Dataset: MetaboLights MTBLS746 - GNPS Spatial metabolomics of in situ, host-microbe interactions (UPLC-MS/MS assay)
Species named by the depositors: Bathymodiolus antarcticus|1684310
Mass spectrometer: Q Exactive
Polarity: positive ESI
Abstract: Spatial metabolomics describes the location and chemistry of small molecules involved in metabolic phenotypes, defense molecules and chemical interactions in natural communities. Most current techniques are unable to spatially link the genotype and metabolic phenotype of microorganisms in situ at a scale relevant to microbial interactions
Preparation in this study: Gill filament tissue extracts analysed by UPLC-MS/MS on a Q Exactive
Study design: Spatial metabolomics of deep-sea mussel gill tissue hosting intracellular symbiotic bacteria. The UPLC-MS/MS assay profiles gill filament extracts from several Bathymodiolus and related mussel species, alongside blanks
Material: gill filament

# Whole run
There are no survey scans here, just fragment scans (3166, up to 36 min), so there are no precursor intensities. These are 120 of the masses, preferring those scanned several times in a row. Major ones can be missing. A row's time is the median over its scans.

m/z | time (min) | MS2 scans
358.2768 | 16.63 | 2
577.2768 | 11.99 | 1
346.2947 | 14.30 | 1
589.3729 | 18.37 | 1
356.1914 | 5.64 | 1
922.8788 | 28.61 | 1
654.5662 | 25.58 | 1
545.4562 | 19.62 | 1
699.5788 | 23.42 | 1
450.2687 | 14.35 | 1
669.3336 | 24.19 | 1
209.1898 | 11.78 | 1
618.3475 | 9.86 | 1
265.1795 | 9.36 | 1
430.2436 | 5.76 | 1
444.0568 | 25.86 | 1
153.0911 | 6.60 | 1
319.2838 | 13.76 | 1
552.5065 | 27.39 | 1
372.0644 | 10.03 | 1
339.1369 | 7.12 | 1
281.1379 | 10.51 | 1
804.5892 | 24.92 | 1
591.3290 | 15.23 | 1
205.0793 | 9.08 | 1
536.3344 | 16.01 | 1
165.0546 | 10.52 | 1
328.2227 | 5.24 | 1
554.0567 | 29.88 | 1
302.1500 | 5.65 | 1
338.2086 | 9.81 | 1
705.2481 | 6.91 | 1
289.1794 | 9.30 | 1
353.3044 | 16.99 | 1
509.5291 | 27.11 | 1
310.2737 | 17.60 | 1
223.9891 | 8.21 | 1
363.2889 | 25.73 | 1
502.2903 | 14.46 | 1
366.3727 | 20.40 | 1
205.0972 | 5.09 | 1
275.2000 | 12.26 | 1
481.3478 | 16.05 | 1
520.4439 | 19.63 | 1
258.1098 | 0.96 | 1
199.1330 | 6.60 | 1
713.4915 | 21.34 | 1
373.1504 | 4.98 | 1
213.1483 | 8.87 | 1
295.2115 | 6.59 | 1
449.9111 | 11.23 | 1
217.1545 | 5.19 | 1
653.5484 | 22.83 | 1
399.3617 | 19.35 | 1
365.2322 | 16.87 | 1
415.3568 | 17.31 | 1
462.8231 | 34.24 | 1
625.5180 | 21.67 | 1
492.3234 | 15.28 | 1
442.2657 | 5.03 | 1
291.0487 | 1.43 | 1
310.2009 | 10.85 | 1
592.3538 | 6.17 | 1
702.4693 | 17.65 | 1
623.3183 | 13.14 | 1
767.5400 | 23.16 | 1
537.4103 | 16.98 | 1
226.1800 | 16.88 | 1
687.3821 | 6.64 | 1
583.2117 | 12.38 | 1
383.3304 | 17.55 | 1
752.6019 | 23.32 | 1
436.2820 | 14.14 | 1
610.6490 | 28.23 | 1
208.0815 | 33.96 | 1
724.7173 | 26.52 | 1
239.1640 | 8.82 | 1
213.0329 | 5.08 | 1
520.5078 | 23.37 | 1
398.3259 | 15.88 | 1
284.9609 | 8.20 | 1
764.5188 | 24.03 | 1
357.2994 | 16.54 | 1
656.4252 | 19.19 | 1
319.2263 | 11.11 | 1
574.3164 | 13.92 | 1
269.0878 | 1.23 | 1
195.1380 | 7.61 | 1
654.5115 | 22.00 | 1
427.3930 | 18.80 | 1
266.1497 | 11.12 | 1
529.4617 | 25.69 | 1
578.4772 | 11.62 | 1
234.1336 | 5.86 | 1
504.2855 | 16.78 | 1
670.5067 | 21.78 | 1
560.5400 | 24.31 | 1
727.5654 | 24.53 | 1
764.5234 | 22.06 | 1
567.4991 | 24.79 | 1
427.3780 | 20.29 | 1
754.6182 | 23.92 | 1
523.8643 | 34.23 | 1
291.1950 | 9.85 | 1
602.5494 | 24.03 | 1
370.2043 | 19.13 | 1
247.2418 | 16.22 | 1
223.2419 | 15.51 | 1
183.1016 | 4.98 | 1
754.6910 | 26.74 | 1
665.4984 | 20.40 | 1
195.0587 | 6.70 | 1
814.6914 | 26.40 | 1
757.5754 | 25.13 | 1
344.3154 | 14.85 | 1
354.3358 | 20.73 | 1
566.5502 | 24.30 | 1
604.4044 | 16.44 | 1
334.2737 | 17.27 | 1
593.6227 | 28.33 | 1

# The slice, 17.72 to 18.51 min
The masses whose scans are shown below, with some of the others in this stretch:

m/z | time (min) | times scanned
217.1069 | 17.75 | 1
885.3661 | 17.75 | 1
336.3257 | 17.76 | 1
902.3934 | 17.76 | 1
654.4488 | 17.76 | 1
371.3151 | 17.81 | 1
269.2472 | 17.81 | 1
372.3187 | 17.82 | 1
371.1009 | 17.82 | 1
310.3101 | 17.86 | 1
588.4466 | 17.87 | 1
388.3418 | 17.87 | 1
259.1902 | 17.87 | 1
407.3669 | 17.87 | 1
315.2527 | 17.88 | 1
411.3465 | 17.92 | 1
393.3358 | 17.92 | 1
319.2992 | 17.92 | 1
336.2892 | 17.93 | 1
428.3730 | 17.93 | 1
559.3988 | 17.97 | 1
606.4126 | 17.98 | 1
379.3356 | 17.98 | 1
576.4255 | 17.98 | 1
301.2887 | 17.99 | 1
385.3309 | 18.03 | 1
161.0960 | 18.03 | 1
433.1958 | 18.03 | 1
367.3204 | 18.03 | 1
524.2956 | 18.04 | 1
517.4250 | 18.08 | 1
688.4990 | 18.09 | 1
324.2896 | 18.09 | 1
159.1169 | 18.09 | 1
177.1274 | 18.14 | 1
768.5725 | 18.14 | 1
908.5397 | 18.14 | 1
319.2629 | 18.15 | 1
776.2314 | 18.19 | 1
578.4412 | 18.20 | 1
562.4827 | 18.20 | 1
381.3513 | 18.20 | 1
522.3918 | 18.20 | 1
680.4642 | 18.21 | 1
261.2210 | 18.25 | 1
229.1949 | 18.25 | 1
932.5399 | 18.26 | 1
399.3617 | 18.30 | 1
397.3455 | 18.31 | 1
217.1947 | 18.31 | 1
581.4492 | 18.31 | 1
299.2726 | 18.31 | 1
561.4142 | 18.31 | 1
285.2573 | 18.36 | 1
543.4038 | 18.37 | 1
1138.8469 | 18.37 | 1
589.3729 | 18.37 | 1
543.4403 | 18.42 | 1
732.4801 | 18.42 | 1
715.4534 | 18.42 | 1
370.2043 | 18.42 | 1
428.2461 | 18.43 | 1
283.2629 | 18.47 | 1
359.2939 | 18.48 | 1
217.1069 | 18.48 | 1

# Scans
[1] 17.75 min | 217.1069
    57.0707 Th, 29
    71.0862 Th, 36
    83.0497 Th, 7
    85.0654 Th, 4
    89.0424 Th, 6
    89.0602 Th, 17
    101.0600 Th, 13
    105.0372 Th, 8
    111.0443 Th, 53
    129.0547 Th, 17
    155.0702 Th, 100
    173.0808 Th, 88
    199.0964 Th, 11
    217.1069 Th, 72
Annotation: The ion is C10H17O5+.
Fragment ions:
- m/z 217.1069 precursor
- m/z 199.0964 C10H15O4+ (loss of H2O)
- m/z 173.0808 C8H13O4+ (loss of C2H4O)
- m/z 155.0702 C8H11O3+ (loss of C2H6O2)
- m/z 129.0547 C6H9O3+ (loss of C4H8O2)
- m/z 111.0443 C6H7O2+
- m/z 101.0600 C5H9O2+
- m/z 89.0602 C4H9O2+
- m/z 85.0654 C5H9O+
- m/z 83.0497 C5H7O+
- m/z 71.0862 C5H11+
- m/z 57.0707 C4H9+

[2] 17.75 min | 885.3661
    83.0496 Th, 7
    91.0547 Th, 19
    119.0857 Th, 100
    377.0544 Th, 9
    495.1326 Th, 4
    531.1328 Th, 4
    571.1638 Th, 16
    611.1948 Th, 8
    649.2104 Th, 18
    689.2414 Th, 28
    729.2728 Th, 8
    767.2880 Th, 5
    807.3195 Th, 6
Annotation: Tentatively CC(C)(c1ccccc1)c1ccc(OP2(=O)OCC3(CO2)COP(=O)(Oc2ccc(C(C)(C)c4ccccc4)cc2C(C)(C)c2ccccc2)OC3)c(C(C)(C)c2ccccc2)c1 (C53H58O8P2, [M+H]+).
Structure candidates for C53H58O8P2 [M+H]+, most likely first:
- CC(C)(c1ccccc1)c1ccc(OP2(=O)OCC3(CO2)COP(=O)(Oc2ccc(C(C)(C)c4ccccc4)cc2C(C)(C)c2ccccc2)OC3)c(C(C)(C)c2ccccc2)c1 (58%)
- none of these (42%)
Fragment ions:
- m/z 767.2880 C51H45O3P2+
- m/z 119.0857 C9H11+
- m/z 91.0547 C7H7+
- m/z 83.0496 C5H7O+

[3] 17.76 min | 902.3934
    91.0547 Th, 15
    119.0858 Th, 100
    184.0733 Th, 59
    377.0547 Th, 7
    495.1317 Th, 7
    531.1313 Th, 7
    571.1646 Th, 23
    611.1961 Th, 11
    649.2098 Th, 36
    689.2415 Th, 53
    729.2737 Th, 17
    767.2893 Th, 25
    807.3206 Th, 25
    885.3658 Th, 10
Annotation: Appears at about the same time as scan 2, and together they fit one molecule, C53H58O8P2, as [M+H]+ there and [M+NH4]+ here. So this ion is probably C53H62NO8P2+.
Fragment ions:
- m/z 807.3206 C47H53O8P2+ (loss of C6H9N)
- m/z 767.2893 C44H49O8P2+
- m/z 729.2737 C41H47O8P2+
- m/z 611.1961 C32H37O8P2+
- m/z 571.1646 C29H33O8P2+
- m/z 377.0547 C14H19O8P2+
- m/z 184.0733 C5H15NO4P+
- m/z 119.0858 C9H11+
- m/z 91.0547 C7H7+

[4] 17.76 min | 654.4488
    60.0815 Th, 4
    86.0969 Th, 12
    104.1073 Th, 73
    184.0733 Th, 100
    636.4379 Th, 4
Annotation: ether phosphatidylcholine; PC O-28:5; C36H64NO7P; [M+H]+.
Fragment ions:
- m/z 184.0733 C5H15NO4P+
- m/z 104.1073 C5H14NO+
- m/z 86.0969 C5H12N+

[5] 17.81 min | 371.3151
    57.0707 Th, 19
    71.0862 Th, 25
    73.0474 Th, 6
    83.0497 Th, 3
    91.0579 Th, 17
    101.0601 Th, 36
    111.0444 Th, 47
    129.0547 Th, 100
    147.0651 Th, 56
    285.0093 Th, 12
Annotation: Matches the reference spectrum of Di(2-ethylhexyl) adipate. Formula C22H42O4, ion [M+H]+, structure CCCCC(CC)COC(=O)CCCCC(=O)OCC(CC)CCCC.
Fragment ions:
- m/z 147.0651 C6H11O4+
- m/z 129.0547 C6H9O3+
- m/z 111.0444 C6H7O2+
- m/z 101.0601 C5H9O2+
- m/z 83.0497 C5H7O+
- m/z 71.0862 C5H11+
- m/z 57.0707 C4H9+ from *CCCC

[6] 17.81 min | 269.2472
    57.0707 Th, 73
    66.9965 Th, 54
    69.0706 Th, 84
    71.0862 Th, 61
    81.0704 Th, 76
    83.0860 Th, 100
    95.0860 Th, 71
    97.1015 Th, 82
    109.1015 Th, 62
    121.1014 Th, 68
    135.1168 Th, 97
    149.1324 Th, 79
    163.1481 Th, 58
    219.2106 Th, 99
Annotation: The ion is C17H33O2+.
Structure candidates for C17H34O3 [M+H-H2O]+, most likely first:
- methyl 7-hydroxyhexadecanoate, CCCCCCCCCC(O)CCCCCC(=O)OC (7%)
- methyl 10-hydroxyhexadecanoate, CCCCCCC(O)CCCCCCCCC(=O)OC (7%)
- methyl 8-hydroxyhexadecanoate, CCCCCCCCC(O)CCCCCCC(=O)OC (6%)
- methyl 6-hydroxyhexadecanoate, CCCCCCCCCCC(O)CCCCC(=O)OC (5%)
- methyl 9-hydroxyhexadecanoate, CCCCCCCC(O)CCCCCCCC(=O)OC (3%)
- none of these (72%)
Fragment ions:
- m/z 219.2106 C16H27+
- m/z 135.1168 C10H15+
- m/z 121.1014 C9H13+
- m/z 109.1015 C8H13+
- m/z 97.1015 C7H13+
- m/z 95.0860 C7H11+
- m/z 83.0860 C6H11+
- m/z 81.0704 C6H9+
- m/z 71.0862 C5H11+
- m/z 69.0706 C5H9+
- m/z 57.0707 C4H9+

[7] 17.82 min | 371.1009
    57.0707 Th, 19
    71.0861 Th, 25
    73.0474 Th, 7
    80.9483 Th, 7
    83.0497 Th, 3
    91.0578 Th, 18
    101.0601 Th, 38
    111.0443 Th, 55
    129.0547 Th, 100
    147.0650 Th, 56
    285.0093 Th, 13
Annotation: Reads as magnesium adduct ion (MgC11H23O12+).

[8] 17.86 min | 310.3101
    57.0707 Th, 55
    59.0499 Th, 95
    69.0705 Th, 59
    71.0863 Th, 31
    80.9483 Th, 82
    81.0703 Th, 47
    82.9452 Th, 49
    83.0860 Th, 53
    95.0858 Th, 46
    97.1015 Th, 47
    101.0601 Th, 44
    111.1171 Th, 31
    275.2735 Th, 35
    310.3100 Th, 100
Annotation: Best ion formula, uncertain: C20H40NO+.
Fragment ions:
- m/z 310.3100 precursor
- m/z 275.2735 C20H35+ (loss of H2O + NH3)
- m/z 111.1171 C8H15+
- m/z 97.1015 C7H13+
- m/z 95.0858 C7H11+
- m/z 83.0860 C6H11+
- m/z 81.0703 C6H9+
- m/z 71.0863 C5H11+
- m/z 69.0705 C5H9+
- m/z 59.0499 C3H7O+
- m/z 57.0707 C4H9+

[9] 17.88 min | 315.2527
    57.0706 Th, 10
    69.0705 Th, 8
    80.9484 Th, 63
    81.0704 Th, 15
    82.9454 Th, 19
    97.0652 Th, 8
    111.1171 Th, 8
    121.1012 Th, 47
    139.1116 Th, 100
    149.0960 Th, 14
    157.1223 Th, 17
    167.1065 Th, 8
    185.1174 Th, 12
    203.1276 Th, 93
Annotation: Likely formula C18H34O4 ([M+H]+, ion C18H35O4+).
Structure candidates for C18H34O4 [M+H]+, most likely first:
- Dibutyl sebacate, CCCCOC(=O)CCCCCCCCC(=O)OCCCC (28%)
- bis(2-methylpropyl) decanedioate, CC(C)COC(=O)CCCCCCCCC(=O)OCC(C)C (6%)
- 1-O-butyl 10-O-(2-methylpropyl) decanedioate, CCCCOC(=O)CCCCCCCCC(=O)OCC(C)C (3%)
- none of these (63%)
Fragment ions:
- m/z 203.1276 C10H19O4+
- m/z 185.1174 C10H17O3+
- m/z 167.1065 C10H15O2+
- m/z 157.1223 C9H17O2+
- m/z 149.0960 C10H13O+
- m/z 139.1116 C9H15O+
- m/z 121.1012 C9H13+
- m/z 111.1171 C8H15+
- m/z 97.0652 C6H9O+
- m/z 81.0704 C6H9+
- m/z 69.0705 C5H9+
- m/z 57.0706 C4H9+

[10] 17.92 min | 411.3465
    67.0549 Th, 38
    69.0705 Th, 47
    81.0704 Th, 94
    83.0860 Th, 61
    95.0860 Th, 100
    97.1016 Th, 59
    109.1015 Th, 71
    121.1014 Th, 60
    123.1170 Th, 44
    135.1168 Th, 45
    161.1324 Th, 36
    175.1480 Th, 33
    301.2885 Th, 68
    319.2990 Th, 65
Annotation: Likely formula C25H46O4 ([M+H]+, ion C25H47O4+).
Fragment ions:
- m/z 175.1480 C13H19+
- m/z 161.1324 C12H17+
- m/z 135.1168 C10H15+
- m/z 123.1170 C9H15+
- m/z 121.1014 C9H13+
- m/z 109.1015 C8H13+
- m/z 97.1016 C7H13+
- m/z 95.0860 C7H11+
- m/z 83.0860 C6H11+
- m/z 81.0704 C6H9+
- m/z 69.0705 C5H9+
- m/z 67.0549 C5H7+

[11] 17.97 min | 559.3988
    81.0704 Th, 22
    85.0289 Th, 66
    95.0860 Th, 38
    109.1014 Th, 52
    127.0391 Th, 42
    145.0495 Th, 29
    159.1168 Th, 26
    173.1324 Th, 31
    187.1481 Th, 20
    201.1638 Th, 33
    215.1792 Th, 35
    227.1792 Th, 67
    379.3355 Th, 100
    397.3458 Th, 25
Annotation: The ion is C34H55O6+.
Fragment ions:
- m/z 227.1792 C17H23+
- m/z 215.1792 C16H23+
- m/z 201.1638 C15H21+
- m/z 187.1481 C14H19+
- m/z 173.1324 C13H17+
- m/z 159.1168 C12H15+
- m/z 145.0495 C6H9O4+
- m/z 127.0391 C6H7O3+
- m/z 109.1014 C8H13+
- m/z 95.0860 C7H11+
- m/z 85.0289 C4H5O2+
- m/z 81.0704 C6H9+

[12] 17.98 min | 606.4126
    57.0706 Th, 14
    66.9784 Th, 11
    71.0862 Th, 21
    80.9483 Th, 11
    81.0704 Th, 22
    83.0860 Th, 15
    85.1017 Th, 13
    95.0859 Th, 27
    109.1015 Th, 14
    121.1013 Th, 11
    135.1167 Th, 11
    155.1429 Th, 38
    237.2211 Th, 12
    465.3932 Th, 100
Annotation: The ion is C31H61NO8P+.
Fragment ions:
- m/z 237.2211 C16H29O+
- m/z 155.1429 C10H19O+
- m/z 135.1167 C10H15+
- m/z 121.1013 C9H13+
- m/z 109.1015 C8H13+
- m/z 95.0859 C7H11+
- m/z 85.1017 C6H13+
- m/z 83.0860 C6H11+
- m/z 81.0704 C6H9+
- m/z 71.0862 C5H11+
- m/z 57.0706 C4H9+

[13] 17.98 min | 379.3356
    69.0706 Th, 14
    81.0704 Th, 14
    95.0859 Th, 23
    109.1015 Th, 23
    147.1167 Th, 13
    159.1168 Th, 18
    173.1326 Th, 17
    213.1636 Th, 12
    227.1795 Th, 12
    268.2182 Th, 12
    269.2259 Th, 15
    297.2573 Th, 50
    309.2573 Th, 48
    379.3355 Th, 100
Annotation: The ion is C28H43+.
Fragment ions:
- m/z 379.3355 precursor
- m/z 268.2182 C20H28+•
- m/z 227.1795 C17H23+
- m/z 213.1636 C16H21+
- m/z 173.1326 C13H17+
- m/z 159.1168 C12H15+
- m/z 147.1167 C11H15+
- m/z 109.1015 C8H13+
- m/z 95.0859 C7H11+
- m/z 81.0704 C6H9+
- m/z 69.0706 C5H9+

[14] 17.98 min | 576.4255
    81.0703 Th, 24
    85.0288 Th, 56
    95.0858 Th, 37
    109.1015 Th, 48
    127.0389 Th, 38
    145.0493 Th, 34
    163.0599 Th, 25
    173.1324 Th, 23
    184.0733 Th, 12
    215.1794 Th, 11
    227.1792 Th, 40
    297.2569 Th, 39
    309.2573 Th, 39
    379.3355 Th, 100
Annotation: Best ion formula, uncertain: C34H58NO6+.
Fragment ions:
- m/z 227.1792 C17H23+
- m/z 215.1794 C16H23+
- m/z 173.1324 C13H17+
- m/z 163.0599 C6H11O5+
- m/z 145.0493 C6H9O4+
- m/z 127.0389 C6H7O3+
- m/z 109.1015 C8H13+
- m/z 95.0858 C7H11+
- m/z 85.0288 C4H5O2+
- m/z 81.0703 C6H9+

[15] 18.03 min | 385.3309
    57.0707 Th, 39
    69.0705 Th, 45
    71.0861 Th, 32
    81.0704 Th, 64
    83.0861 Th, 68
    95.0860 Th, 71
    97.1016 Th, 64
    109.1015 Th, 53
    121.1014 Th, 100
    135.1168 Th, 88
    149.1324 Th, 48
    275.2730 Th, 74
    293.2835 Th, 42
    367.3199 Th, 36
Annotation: Probably MG 20:1, C23H44O4, as [M+H]+.
Fragment ions:
- m/z 275.2730 C20H35+
- m/z 149.1324 C11H17+
- m/z 135.1168 C10H15+
- m/z 121.1014 C9H13+
- m/z 109.1015 C8H13+
- m/z 97.1016 C7H13+
- m/z 95.0860 C7H11+
- m/z 83.0861 C6H11+
- m/z 81.0704 C6H9+
- m/z 71.0861 C5H11+
- m/z 69.0705 C5H9+
- m/z 57.0707 C4H9+

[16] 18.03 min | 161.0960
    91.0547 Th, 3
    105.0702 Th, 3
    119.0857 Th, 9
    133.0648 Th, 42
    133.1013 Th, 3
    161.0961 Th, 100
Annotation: The ion is C11H13O+.
Fragment ions:
- m/z 161.0961 precursor
- m/z 133.1013 C10H13+ (loss of CO)
- m/z 133.0648 C9H9O+ (loss of C2H4)
- m/z 119.0857 C9H11+ (loss of C2H2O)
- m/z 105.0702 C8H9+ (loss of C3H4O)
- m/z 91.0547 C7H7+ (loss of C4H6O)

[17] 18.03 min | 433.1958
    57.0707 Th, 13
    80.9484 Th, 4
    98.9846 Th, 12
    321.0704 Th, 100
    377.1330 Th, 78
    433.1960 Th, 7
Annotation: Best ion formula, uncertain: C18H35NaO8P+.

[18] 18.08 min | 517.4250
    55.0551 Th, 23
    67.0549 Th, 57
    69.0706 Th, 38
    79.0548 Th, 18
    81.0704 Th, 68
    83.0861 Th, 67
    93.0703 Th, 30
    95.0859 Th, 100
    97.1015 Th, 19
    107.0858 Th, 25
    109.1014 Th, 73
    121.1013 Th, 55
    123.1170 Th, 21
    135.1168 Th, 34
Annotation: Best ion formula, uncertain: C33H57O4+.
Fragment ions:
- m/z 135.1168 C10H15+
- m/z 123.1170 C9H15+
- m/z 121.1013 C9H13+
- m/z 109.1014 C8H13+
- m/z 107.0858 C8H11+
- m/z 97.1015 C7H13+
- m/z 95.0859 C7H11+
- m/z 93.0703 C7H9+
- m/z 83.0861 C6H11+
- m/z 81.0704 C6H9+
- m/z 79.0548 C6H7+
- m/z 69.0706 C5H9+
- m/z 67.0549 C5H7+
- m/z 55.0551 C4H7+

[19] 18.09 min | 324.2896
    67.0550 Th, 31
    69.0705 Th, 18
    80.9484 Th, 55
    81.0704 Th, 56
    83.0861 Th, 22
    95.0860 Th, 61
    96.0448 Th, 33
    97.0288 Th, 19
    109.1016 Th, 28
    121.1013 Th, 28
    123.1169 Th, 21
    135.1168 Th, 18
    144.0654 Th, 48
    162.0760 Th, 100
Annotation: The ion is C20H38NO2+. This scan alone may not settle the call.
Fragment ions:
- m/z 135.1168 C10H15+
- m/z 123.1169 C9H15+
- m/z 121.1013 C9H13+
- m/z 109.1016 C8H13+
- m/z 97.0288 C5H5O2+
- m/z 95.0860 C7H11+
- m/z 83.0861 C6H11+
- m/z 81.0704 C6H9+
- m/z 69.0705 C5H9+
- m/z 67.0550 C5H7+

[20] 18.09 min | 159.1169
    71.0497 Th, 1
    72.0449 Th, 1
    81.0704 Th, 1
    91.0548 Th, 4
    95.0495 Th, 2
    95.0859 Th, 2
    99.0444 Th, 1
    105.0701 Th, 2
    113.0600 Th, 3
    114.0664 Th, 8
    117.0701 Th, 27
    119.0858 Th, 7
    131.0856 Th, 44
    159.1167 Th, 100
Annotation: The ion is C12H15+. Possibly formed in the source.
Fragment ions:
- m/z 159.1167 precursor
- m/z 131.0856 C10H11+ (loss of C2H4)
- m/z 119.0858 C9H11+ (loss of C3H4)
- m/z 117.0701 C9H9+ (loss of C3H6)
- m/z 105.0701 C8H9+ (loss of C4H6)
- m/z 95.0859 C7H11+ (loss of C5H4)
- m/z 91.0548 C7H7+ (loss of C5H8)

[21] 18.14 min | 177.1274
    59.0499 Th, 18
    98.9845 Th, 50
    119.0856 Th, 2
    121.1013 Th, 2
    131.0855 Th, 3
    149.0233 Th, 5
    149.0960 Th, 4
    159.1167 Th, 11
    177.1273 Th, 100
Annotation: The ion is C12H17O+.

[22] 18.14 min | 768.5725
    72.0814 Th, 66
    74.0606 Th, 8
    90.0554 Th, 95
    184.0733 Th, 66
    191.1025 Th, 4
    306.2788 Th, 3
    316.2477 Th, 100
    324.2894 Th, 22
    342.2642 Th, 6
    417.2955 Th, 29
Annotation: Low-mass fragments fit 90.0554 C3H8NO2+, 74.0606 C3H8NO+, 72.0814 C4H10N+. Formula: undetermined. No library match.

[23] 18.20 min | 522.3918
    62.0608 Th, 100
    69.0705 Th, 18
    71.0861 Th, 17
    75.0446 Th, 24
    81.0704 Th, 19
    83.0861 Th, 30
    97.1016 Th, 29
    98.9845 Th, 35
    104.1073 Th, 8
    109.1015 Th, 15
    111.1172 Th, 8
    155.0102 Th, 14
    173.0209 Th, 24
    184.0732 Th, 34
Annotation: A weak lead: LPE O-22:1, C27H56NO6P, [M+H]+.
Fragment ions:
- m/z 184.0732 C5H15NO4P+
- m/z 173.0209 C3H10O6P+
- m/z 155.0102 C3H8O5P+
- m/z 111.1172 C8H15+
- m/z 109.1015 C8H13+
- m/z 104.1073 C5H14NO+
- m/z 98.9845 H4O4P+
- m/z 97.1016 C7H13+
- m/z 83.0861 C6H11+
- m/z 81.0704 C6H9+
- m/z 75.0446 C3H7O2+
- m/z 71.0861 C5H11+
- m/z 69.0705 C5H9+
- m/z 62.0608 C2H8NO+

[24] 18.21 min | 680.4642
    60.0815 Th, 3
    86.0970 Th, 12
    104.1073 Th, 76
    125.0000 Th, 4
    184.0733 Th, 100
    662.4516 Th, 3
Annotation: ether phosphatidylcholine; PC O-30:6; C38H66NO7P; [M+H]+.
Fragment ions:
- m/z 184.0733 C5H15NO4P+
- m/z 104.1073 C5H14NO+
- m/z 86.0970 C5H12N+

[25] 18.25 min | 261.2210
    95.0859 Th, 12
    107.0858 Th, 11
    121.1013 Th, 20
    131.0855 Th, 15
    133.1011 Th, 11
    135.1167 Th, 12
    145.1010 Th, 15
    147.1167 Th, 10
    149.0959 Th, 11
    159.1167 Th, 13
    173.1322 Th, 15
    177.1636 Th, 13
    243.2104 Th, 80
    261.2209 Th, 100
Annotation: A weak lead: FA 18:3, C18H30O2, [M+H-H2O]+.
Fragment ions:
- m/z 261.2209 precursor
- m/z 243.2104 C18H27+ (loss of H2O)
- m/z 177.1636 C13H21+ (loss of C5H8O)
- m/z 173.1322 C13H17+ (loss of C5H12O)
- m/z 159.1167 C12H15+
- m/z 149.0959 C10H13O+
- m/z 147.1167 C11H15+
- m/z 145.1010 C11H13+
- m/z 135.1167 C10H15+
- m/z 133.1011 C10H13+
- m/z 131.0855 C10H11+
- m/z 121.1013 C9H13+
- m/z 107.0858 C8H11+
- m/z 95.0859 C7H11+

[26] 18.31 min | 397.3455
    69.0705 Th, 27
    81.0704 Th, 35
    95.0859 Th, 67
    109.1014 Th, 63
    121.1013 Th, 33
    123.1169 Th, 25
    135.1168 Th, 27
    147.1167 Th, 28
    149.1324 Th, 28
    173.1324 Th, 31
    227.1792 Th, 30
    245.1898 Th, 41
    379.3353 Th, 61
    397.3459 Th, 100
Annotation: The ion is C28H45O+.
Fragment ions:
- m/z 397.3459 precursor
- m/z 245.1898 C17H25O+
- m/z 227.1792 C17H23+
- m/z 173.1324 C13H17+
- m/z 149.1324 C11H17+
- m/z 147.1167 C11H15+
- m/z 135.1168 C10H15+
- m/z 123.1169 C9H15+
- m/z 121.1013 C9H13+
- m/z 109.1014 C8H13+
- m/z 95.0859 C7H11+
- m/z 81.0704 C6H9+
- m/z 69.0705 C5H9+

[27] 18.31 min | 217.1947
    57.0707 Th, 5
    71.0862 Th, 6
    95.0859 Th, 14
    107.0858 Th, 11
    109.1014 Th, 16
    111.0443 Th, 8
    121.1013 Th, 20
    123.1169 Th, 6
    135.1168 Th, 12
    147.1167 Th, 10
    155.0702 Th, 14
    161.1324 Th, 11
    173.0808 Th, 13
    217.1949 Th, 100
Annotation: Best ion formula, uncertain: C16H25+.
Fragment ions:
- m/z 217.1949 precursor
- m/z 161.1324 C12H17+ (loss of C4H8)
- m/z 147.1167 C11H15+ (loss of C5H10)
- m/z 135.1168 C10H15+ (loss of C6H10)
- m/z 123.1169 C9H15+ (loss of C7H10)
- m/z 121.1013 C9H13+ (loss of C7H12)
- m/z 109.1014 C8H13+
- m/z 107.0858 C8H11+
- m/z 95.0859 C7H11+
- m/z 71.0862 C5H11+
- m/z 57.0707 C4H9+

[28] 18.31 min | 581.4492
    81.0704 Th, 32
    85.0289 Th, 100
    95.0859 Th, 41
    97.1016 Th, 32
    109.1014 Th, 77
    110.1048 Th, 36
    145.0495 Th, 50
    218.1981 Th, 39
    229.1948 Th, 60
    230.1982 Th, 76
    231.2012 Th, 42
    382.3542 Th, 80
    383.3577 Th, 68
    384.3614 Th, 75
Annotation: Low-mass fragments fit 109.1014 C8H13+, 97.1016 C7H13+, 95.0859 C7H11+, 85.0289 C4H5O2+, 81.0704 C6H9+. Formula: undetermined. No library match.

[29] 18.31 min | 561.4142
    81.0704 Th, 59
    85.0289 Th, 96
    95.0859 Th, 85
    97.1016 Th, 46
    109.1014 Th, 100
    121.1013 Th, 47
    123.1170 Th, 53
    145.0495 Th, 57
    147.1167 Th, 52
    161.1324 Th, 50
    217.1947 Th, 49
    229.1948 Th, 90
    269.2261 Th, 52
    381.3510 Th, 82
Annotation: Likely formula C34H56O6 ([M+H]+, ion C34H57O6+).
Fragment ions:
- m/z 269.2261 C20H29+
- m/z 229.1948 C17H25+
- m/z 217.1947 C16H25+
- m/z 161.1324 C12H17+
- m/z 147.1167 C11H15+
- m/z 145.0495 C6H9O4+
- m/z 123.1170 C9H15+
- m/z 121.1013 C9H13+
- m/z 109.1014 C8H13+
- m/z 97.1016 C7H13+
- m/z 95.0859 C7H11+
- m/z 85.0289 C4H5O2+
- m/z 81.0704 C6H9+

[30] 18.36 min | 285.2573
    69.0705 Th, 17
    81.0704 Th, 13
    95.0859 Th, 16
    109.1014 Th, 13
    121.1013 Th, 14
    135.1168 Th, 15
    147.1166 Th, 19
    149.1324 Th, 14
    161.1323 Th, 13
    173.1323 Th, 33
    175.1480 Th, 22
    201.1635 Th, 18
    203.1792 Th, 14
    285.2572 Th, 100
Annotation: Tentatively pregnanediol, CC(O)C1CCC2C3CCC4CC(O)CCC4(C)C3CCC12C (C21H36O2, [M+H-2H2O]+).
Structure candidates for C21H36O2 [M+H-2H2O]+, most likely first:
- pregnanediol, CC(O)C1CCC2C3CCC4CC(O)CCC4(C)C3CCC12C (52%)
- none of these (48%)
Fragment ions:
- m/z 285.2572 precursor
- m/z 203.1792 C15H23+ (loss of C6H10)
- m/z 201.1635 C15H21+ (loss of C6H12)
- m/z 175.1480 C13H19+
- m/z 173.1323 C13H17+
- m/z 161.1323 C12H17+
- m/z 149.1324 C11H17+
- m/z 147.1166 C11H15+
- m/z 135.1168 C10H15+
- m/z 121.1013 C9H13+
- m/z 109.1014 C8H13+
- m/z 95.0859 C7H11+
- m/z 81.0704 C6H9+
- m/z 69.0705 C5H9+

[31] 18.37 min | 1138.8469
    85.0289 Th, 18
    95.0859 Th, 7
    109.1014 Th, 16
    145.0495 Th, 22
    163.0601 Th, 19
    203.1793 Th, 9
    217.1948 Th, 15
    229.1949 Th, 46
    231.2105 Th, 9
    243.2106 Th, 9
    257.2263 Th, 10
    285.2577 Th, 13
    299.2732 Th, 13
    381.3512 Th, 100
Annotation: Low-mass fragments fit 109.1014 C8H13+, 95.0859 C7H11+, 85.0289 C4H5O2+. Formula: undetermined. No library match.

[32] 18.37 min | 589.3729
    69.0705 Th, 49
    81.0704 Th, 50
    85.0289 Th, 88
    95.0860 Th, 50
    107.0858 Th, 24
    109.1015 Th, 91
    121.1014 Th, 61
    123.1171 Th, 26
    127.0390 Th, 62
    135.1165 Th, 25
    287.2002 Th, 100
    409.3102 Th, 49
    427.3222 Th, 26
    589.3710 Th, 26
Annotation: Precursor loses C6H10O5 to 427.3222, C6H12O6 to 409.3102. Low-mass fragments fit 127.0390 C6H7O3+, 123.1171 C9H15+, 121.1014 C9H13+, 109.1015 C8H13+, 107.0858 C8H11+, 95.0860 C7H11+, 85.0289 C4H5O2+, 81.0704 C6H9+, 69.0705 C5H9+. Formula: undetermined. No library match.

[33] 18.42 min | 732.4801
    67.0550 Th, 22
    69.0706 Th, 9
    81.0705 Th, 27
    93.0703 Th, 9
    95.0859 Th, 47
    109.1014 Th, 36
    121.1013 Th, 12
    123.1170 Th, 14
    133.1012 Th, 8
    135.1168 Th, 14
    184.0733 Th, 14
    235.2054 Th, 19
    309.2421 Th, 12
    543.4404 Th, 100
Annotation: PG 32:4, C38H67O10P, [M+NH4]+; phosphatidylglycerol (or its isomer BMP) by its class-specific fragments. Only the total of carbons and double bonds is known.
Fragment ions:
- m/z 543.4404 C35H59O4+
- m/z 235.2054 C16H27O+
- m/z 135.1168 C10H15+
- m/z 133.1012 C10H13+
- m/z 123.1170 C9H15+
- m/z 121.1013 C9H13+
- m/z 109.1014 C8H13+
- m/z 95.0859 C7H11+
- m/z 93.0703 C7H9+
- m/z 81.0705 C6H9+
- m/z 69.0706 C5H9+
- m/z 67.0550 C5H7+

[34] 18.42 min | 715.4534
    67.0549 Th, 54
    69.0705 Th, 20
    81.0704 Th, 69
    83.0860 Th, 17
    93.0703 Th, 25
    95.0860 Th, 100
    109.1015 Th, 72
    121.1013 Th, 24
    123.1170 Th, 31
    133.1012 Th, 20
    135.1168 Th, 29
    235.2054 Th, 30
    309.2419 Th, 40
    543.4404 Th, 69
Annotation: Comes out with scan 33, and the two masses fit one molecule, C38H67O10P, as [M+NH4]+ there and [M+H]+ here. The ion is then C38H68O10P+.
Fragment ions:
- m/z 543.4404 C35H59O4+
- m/z 235.2054 C16H27O+
- m/z 135.1168 C10H15+
- m/z 133.1012 C10H13+
- m/z 123.1170 C9H15+
- m/z 121.1013 C9H13+
- m/z 109.1015 C8H13+
- m/z 95.0860 C7H11+
- m/z 93.0703 C7H9+
- m/z 83.0860 C6H11+
- m/z 81.0704 C6H9+
- m/z 69.0705 C5H9+
- m/z 67.0549 C5H7+

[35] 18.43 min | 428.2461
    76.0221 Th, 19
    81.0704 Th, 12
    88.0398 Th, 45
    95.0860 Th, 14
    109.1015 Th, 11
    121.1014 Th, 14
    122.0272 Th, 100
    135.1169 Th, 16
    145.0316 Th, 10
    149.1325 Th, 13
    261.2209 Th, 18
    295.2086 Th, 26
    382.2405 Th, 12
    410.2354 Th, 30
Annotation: Low-mass fragments fit 149.1325 C11H17+, 135.1169 C10H15+, 121.1014 C9H13+, 109.1015 C8H13+, 95.0860 C7H11+, 88.0398 C3H6NO2+, 81.0704 C6H9+. Formula: undetermined. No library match.

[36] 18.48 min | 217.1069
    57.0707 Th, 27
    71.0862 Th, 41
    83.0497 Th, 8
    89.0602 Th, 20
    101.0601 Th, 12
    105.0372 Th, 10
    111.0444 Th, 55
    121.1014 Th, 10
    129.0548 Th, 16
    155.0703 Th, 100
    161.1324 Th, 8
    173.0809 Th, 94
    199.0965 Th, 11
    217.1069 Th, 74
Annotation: Best ion formula, uncertain: C10H17O5+.
Fragment ions:
- m/z 217.1069 precursor
- m/z 199.0965 C10H15O4+ (loss of H2O)
- m/z 173.0809 C8H13O4+ (loss of C2H4O)
- m/z 155.0703 C8H11O3+ (loss of C2H6O2)
- m/z 129.0548 C6H9O3+ (loss of C4H8O2)
- m/z 121.1014 C9H13+ (loss of CH4O5)
- m/z 111.0444 C6H7O2+
- m/z 101.0601 C5H9O2+
- m/z 89.0602 C4H9O2+
- m/z 83.0497 C5H7O+
- m/z 71.0862 C5H11+
- m/z 57.0707 C4H9+

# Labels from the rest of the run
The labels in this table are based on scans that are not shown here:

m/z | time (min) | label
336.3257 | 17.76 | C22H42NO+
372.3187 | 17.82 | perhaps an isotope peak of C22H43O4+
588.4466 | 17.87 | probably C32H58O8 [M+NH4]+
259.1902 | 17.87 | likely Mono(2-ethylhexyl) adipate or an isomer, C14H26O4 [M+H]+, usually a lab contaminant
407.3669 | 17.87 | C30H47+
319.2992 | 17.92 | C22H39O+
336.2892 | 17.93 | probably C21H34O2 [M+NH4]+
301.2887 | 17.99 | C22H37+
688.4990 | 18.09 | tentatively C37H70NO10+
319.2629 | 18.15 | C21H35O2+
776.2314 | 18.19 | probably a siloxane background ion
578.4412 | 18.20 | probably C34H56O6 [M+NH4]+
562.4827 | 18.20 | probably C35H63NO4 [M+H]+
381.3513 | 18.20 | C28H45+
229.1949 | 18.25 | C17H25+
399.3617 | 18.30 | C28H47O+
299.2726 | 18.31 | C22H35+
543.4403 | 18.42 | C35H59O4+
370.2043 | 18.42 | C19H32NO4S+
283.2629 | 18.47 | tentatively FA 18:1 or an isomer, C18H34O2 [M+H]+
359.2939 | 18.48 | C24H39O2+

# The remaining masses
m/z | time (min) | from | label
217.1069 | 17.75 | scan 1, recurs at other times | C10H17O5+ (perhaps background, or a peak's tail)
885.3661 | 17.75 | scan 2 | tentatively CC(C)(c1ccccc1)c1ccc(OP2(=O)OCC3(CO2)COP(=O)(Oc2ccc(C(C)(C)c4ccccc4)cc2C(C)(C)c2ccccc2)OC3)c(C(C)(C)c2ccccc2)c1, C53H58O8P2 [M+H]+, usually a lab contaminant
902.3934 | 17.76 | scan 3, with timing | probably [M+NH4]+ of the molecule that gives 885.3661 (C53H58O8P2), usually a lab contaminant
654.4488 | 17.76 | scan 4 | PC O-28:5, C36H64NO7P [M+H]+
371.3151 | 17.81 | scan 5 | putatively Di(2-ethylhexyl) adipate, C22H42O4 [M+H]+, usually a lab contaminant
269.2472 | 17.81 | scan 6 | C17H33O2+
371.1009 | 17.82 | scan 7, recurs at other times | probably a magnesium adduct ion (perhaps background, or a peak's tail)
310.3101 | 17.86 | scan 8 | tentatively C20H40NO+
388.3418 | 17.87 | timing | probably [M+NH4]+ of the molecule that gives 371.3151 (putatively Di(2-ethylhexyl) adipate), usually a lab contaminant
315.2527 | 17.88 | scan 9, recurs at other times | probably C18H34O4 [M+H]+ (perhaps background, or a peak's tail)
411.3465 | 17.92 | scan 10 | probably C25H46O4 [M+H]+
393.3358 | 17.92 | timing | probably [M+H-H2O]+ of the molecule that gives 411.3465 (C25H46O4)
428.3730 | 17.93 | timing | probably [M+NH4]+ of the molecule that gives 411.3465 (C25H46O4)
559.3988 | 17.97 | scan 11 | C34H55O6+
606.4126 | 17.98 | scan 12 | C31H61NO8P+
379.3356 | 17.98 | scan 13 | C28H43+
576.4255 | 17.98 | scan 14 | tentatively C34H58NO6+
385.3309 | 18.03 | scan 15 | likely MG 20:1, C23H44O4 [M+H]+
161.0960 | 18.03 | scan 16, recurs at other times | C11H13O+ (perhaps background, or a peak's tail)
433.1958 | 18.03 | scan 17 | tentatively C18H35NaO8P+
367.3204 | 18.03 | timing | probably [M+H-H2O]+ of the molecule that gives 385.3309 (likely MG 20:1)
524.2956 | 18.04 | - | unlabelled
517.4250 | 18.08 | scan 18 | tentatively C33H57O4+
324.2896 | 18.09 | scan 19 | probably C20H38NO2+
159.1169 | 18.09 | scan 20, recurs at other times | C12H15+ (perhaps background, or a peak's tail)
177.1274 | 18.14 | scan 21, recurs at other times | probably C12H17O+ (perhaps background, or a peak's tail)
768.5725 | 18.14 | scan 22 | unlabelled
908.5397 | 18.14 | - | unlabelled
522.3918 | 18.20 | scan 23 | tentatively LPE O-22:1, C27H56NO6P [M+H]+
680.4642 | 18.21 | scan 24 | PC O-30:6, C38H66NO7P [M+H]+
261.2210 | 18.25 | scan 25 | tentatively FA 18:3, C18H30O2 [M+H-H2O]+
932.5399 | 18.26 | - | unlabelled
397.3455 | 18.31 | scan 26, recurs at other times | C28H45O+ (perhaps background, or a peak's tail)
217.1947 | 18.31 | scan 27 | tentatively C16H25+
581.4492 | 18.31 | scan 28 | unlabelled
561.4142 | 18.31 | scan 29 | probably C34H56O6 [M+H]+
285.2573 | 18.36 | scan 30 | tentatively pregnanediol, C21H36O2 [M+H-2H2O]+
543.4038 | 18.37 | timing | probably [M+H-H2O]+ of the molecule that gives 561.4142 (C34H56O6)
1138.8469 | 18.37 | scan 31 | unlabelled
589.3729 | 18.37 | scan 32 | unlabelled
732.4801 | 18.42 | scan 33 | PG 32:4 or its isomer BMP, C38H67O10P [M+NH4]+
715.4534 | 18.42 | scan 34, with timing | probably [M+H]+ of the molecule that gives 732.4801 (PG 32:4 or its isomer BMP)
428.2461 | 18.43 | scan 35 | unlabelled
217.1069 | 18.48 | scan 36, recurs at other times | tentatively C10H17O5+ (perhaps background, or a peak's tail)

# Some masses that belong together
- At 17.75 min, 2 masses probably come from one molecule, tentatively CC(C)(c1ccccc1)c1ccc(OP2(=O)OCC3(CO2)COP(=O)(Oc2ccc(C(C)(C)c4ccccc4)cc2C(C)(C)c2ccccc2)OC3)c(C(C)(C)c2ccccc2)c1 (C53H58O8P2), usually a lab contaminant: 885.3661 [M+H]+ and 902.3934 [M+NH4]+.
- At 17.81 min, 2 masses probably come from one molecule, putatively Di(2-ethylhexyl) adipate (C22H42O4), usually a lab contaminant: 371.3151 [M+H]+ and 388.3418 [M+NH4]+.
- At 17.92 min, 3 masses probably come from one molecule, C25H46O4: 411.3465 [M+H]+, 428.3730 [M+NH4]+ and 393.3358 [M+H-H2O]+.
- At 18.03 min, 2 masses probably come from one molecule, likely MG 20:1 (C23H44O4): 385.3309 [M+H]+ and 367.3204 [M+H-H2O]+.
- At 18.31 min, 2 masses probably come from one molecule, C34H56O6: 561.4142 [M+H]+ and 543.4038 [M+H-H2O]+.
- At 18.42 min, 2 masses probably come from one molecule, PG 32:4 or its isomer BMP (C38H67O10P): 732.4801 [M+NH4]+ and 715.4534 [M+H]+.